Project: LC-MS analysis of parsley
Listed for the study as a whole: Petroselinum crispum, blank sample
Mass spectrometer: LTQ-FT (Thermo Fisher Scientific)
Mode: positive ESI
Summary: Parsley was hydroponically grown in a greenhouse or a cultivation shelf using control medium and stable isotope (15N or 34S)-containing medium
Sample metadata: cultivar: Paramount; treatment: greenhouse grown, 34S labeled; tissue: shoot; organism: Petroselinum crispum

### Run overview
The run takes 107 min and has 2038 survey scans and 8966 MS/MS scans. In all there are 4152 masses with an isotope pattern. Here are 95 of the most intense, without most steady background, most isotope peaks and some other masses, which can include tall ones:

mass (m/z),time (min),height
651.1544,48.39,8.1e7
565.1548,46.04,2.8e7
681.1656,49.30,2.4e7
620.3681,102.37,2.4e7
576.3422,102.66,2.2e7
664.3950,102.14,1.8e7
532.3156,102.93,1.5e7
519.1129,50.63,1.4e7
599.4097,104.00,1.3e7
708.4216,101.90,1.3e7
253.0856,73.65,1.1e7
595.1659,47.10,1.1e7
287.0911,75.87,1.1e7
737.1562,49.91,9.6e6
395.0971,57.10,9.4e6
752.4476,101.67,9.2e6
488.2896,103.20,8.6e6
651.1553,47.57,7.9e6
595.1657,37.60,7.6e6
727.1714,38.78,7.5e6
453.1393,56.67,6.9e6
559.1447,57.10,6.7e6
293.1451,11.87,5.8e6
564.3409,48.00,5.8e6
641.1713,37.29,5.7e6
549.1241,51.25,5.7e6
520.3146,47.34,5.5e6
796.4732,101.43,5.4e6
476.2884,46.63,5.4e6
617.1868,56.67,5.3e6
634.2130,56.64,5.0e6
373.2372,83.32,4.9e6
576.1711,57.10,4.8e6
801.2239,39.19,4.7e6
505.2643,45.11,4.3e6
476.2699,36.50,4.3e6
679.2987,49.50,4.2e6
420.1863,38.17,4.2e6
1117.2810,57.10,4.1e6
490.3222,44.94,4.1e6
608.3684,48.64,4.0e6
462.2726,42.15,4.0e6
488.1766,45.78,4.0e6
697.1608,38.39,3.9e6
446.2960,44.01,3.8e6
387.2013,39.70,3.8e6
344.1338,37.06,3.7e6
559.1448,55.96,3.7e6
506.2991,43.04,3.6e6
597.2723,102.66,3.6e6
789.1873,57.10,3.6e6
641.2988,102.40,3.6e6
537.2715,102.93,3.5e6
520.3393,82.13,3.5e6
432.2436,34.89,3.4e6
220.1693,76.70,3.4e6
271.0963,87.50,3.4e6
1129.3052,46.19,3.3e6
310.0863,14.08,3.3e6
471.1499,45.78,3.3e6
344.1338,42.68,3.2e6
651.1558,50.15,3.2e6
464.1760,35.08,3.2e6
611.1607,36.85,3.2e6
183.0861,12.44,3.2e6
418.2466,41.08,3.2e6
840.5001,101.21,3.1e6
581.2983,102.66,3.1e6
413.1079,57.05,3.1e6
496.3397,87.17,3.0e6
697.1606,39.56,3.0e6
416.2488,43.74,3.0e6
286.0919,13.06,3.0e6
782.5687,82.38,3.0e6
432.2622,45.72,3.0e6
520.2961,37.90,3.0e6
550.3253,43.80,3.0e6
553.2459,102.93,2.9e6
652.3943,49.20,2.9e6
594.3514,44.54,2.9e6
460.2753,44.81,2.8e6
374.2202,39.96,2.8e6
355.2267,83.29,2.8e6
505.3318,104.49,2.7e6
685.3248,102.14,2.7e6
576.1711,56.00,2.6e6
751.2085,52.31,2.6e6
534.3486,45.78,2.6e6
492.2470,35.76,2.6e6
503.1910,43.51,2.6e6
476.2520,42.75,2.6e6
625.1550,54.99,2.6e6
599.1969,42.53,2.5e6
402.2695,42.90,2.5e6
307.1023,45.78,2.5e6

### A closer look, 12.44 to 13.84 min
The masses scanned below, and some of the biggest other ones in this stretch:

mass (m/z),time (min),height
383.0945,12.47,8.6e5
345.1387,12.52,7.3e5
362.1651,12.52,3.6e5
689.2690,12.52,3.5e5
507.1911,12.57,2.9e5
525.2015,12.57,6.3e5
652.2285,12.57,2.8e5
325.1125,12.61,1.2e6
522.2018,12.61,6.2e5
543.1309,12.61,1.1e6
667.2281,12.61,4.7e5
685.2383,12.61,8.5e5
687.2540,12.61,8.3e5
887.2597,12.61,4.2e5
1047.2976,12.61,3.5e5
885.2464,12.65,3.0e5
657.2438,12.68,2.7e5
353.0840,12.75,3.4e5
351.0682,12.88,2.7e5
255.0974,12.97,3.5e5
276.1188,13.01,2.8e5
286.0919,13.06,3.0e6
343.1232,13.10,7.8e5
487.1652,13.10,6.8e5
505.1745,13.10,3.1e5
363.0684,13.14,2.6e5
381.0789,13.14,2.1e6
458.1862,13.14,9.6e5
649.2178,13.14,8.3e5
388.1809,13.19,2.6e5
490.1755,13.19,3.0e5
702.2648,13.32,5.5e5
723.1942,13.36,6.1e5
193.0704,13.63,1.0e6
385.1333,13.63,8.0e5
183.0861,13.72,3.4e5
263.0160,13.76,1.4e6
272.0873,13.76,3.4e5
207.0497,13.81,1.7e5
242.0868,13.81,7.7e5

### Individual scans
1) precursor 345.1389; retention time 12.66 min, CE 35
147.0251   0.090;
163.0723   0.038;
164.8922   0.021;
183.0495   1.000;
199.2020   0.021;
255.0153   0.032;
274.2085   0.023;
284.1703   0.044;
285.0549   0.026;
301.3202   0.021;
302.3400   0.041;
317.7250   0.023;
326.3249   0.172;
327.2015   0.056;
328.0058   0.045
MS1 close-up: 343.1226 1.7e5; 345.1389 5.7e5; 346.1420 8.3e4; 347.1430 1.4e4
Ion formula probably C12H25O11+. Confidence 0.71.
Peak formulas, by exact mass:
- 183.0495 = C5H11O7+

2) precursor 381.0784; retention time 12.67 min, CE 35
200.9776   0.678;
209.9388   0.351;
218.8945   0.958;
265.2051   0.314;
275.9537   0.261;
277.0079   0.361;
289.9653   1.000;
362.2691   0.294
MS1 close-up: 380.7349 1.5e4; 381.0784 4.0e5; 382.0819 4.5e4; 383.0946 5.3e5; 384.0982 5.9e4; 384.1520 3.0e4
Likely inorganic or metal-containing ion. Confidence 0.65.

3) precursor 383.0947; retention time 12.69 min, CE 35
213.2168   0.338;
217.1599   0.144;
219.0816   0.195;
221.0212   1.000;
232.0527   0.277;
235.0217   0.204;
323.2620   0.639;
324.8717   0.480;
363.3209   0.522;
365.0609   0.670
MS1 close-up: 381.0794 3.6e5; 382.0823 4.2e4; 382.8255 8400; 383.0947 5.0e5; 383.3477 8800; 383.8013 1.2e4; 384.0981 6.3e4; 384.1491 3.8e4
Comes out with scan 1, and the two masses fit one molecule, C12H24O11, as [M+H]+ there and [M+K]+ here. The ion is then C12H24KO11+.

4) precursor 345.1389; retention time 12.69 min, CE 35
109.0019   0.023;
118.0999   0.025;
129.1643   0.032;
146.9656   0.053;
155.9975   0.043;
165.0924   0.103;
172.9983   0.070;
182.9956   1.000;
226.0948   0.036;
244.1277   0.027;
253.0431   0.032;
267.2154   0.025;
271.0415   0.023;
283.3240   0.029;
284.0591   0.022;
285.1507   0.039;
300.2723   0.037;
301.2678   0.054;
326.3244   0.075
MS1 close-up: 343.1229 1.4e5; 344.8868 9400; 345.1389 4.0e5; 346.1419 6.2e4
Ion formula probably C12H25O11+. This scan alone may not settle the call. Much of the strong signal is not assigned to this ion.

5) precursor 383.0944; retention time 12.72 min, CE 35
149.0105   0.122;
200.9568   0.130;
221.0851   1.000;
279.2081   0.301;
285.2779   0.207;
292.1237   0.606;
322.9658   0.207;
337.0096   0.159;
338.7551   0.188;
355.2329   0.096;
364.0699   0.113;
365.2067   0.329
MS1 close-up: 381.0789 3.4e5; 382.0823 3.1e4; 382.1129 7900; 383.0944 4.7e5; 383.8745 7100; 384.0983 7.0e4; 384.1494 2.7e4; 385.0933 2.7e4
Comes out with scan 1, and the two masses fit one molecule, C12H24O11, as [M+H]+ there and [M+K]+ here. The ion is then C12H24KO11+.

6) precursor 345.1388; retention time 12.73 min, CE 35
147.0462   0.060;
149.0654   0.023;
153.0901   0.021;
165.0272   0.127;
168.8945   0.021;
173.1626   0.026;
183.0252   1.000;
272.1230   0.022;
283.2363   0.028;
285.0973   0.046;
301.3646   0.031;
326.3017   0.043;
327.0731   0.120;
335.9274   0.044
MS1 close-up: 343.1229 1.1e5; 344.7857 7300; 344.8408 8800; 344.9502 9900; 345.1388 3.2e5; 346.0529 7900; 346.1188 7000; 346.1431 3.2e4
Ion formula probably C12H25O11+. This scan alone may not settle the call. Much of the strong signal is not assigned to this ion.

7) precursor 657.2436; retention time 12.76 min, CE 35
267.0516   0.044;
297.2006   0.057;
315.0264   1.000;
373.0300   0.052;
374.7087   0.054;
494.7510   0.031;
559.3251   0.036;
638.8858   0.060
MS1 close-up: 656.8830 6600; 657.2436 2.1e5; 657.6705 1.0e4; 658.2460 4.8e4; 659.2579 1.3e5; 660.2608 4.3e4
Unknown.

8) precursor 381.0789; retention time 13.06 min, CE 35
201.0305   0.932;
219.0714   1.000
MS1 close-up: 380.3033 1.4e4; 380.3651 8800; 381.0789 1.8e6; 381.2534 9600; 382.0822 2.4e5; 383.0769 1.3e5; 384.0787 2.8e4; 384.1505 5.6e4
Likely inorganic or metal-containing ion. This scan alone may not settle the call. Confidence 0.78.

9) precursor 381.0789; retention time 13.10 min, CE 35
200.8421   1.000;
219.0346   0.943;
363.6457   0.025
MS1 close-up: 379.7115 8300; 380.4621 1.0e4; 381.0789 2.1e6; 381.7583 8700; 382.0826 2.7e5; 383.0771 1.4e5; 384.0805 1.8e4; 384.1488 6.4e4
Likely inorganic or metal-containing ion. This scan alone may not settle the call. Confidence 0.78.

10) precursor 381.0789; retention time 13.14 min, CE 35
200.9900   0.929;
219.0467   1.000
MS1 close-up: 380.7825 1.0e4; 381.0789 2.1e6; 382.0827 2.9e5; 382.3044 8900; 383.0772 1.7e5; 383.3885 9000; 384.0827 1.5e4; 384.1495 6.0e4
Likely inorganic or metal-containing ion. This scan alone may not settle the call. Confidence 0.78.

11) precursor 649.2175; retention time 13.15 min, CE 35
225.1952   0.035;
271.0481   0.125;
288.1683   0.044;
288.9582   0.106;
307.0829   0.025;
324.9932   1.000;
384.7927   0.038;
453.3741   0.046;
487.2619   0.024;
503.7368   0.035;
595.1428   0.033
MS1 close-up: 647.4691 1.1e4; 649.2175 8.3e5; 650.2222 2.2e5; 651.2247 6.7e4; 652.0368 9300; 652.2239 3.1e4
Ranked ion formulas (unconfirmed): C23H38N4NaO16+ 0.34.

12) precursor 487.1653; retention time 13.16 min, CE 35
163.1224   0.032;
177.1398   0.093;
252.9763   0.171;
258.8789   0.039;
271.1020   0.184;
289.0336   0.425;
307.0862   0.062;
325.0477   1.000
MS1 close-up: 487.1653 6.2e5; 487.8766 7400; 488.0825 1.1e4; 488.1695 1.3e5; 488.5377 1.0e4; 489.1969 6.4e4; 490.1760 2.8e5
Ranked ion formulas (unconfirmed): C26H26F3N2O2S+ 0.61. Top candidate: [M+H]+ of C26H25F3N2O2S. Under C26H26F3N2O2S+: assigned ions: 325.0477 C19H8F3O2+, 177.1398 C8H18FN2O+.

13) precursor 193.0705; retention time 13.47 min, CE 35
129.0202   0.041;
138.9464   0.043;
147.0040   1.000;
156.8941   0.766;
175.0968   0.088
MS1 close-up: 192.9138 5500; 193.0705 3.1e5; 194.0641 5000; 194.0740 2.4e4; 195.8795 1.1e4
Ion formula probably C7H13O6+. Much of the strong signal is not assigned to this ion.

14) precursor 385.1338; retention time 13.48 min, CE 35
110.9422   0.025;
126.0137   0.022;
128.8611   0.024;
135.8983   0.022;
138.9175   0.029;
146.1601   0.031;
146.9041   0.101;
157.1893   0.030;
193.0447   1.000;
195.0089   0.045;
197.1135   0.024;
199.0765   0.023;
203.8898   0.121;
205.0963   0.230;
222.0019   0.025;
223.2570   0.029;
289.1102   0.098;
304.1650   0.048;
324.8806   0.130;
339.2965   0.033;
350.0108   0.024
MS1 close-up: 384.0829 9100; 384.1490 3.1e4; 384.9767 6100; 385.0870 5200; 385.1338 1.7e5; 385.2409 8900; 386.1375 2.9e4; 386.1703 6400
Unassigned.

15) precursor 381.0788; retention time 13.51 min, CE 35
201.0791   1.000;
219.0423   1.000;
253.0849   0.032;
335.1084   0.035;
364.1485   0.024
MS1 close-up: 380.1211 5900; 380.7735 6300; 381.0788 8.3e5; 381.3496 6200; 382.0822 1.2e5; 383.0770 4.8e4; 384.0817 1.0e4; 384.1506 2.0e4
Ranked ion formulas (unconfirmed): C13H23N2O5P2S+ 0.30.

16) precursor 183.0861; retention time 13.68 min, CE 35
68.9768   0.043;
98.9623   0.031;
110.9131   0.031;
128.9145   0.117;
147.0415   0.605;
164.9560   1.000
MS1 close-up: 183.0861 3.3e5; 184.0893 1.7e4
Ion formula probably C6H15O6+. This scan alone may not settle the call. Much of the strong signal is not assigned to this ion.

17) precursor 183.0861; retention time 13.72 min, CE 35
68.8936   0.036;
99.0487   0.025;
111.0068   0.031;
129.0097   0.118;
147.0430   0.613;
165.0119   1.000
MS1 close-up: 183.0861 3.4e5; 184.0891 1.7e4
Ion formula probably C6H15O6+. This scan alone may not settle the call. Much of the strong signal is not assigned to this ion.

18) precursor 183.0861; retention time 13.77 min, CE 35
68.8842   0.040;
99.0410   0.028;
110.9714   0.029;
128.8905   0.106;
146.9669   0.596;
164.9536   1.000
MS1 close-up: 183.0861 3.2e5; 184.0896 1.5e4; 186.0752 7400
Ion formula probably C6H15O6+. Much of the strong signal is not assigned to this ion.

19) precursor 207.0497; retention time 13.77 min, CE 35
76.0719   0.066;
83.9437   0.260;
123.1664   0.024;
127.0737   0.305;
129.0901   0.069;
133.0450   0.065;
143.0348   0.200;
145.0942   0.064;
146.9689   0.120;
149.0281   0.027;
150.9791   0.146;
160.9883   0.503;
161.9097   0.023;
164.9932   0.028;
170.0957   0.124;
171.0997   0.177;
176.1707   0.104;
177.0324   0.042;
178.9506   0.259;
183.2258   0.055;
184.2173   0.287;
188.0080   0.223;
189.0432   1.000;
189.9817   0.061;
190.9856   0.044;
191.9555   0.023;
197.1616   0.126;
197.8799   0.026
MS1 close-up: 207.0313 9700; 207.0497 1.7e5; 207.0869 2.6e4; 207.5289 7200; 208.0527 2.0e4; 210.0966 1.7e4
Losses from the precursor: CH2O2 + H2O to 143.0348.

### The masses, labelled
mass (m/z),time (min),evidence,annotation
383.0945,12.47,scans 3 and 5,"tentatively C12H24KO11+ (the spectrum may be mixed), which with 345.1387, 362.1651 and 689.2690 fits [M+K]+ of C12H24O11"
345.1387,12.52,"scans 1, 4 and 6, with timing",probably [M+H]+ of the molecule that gives 383.0945 (tentatively C12H24O11)
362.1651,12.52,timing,probably [M+NH4]+ of the molecule that gives 383.0945 (tentatively C12H24O11)
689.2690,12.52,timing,probably [2M+H]+ of the molecule that gives 383.0945 (tentatively C12H24O11)
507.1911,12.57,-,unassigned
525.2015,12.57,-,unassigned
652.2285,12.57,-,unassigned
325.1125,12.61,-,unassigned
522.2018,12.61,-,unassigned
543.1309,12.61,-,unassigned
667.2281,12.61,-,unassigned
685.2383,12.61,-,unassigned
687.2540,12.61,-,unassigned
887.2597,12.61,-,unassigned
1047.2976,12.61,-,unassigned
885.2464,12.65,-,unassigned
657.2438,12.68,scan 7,unassigned
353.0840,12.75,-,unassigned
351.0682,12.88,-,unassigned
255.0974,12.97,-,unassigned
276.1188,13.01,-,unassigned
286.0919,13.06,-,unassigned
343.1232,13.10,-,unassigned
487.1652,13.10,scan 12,unassigned
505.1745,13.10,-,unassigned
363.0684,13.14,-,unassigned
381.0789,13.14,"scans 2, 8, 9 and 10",probably an inorganic or metal-containing ion
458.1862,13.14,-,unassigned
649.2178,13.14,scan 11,unassigned
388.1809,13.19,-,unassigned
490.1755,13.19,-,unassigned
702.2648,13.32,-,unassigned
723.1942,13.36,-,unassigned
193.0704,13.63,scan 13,tentatively C7H13O6+ (the spectrum may be mixed)
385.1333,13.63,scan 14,unassigned
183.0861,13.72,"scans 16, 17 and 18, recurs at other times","tentatively C6H15O6+ (the spectrum may be mixed) (perhaps background, or a peak's tail)"
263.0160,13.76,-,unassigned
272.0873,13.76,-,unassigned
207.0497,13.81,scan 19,unassigned
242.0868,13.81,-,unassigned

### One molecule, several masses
- At 12.47 min, 4 masses probably come from one molecule, C12H24O11: 383.0945 [M+K]+, 345.1387 [M+H]+, 362.1651 [M+NH4]+ and 689.2690 [2M+H]+.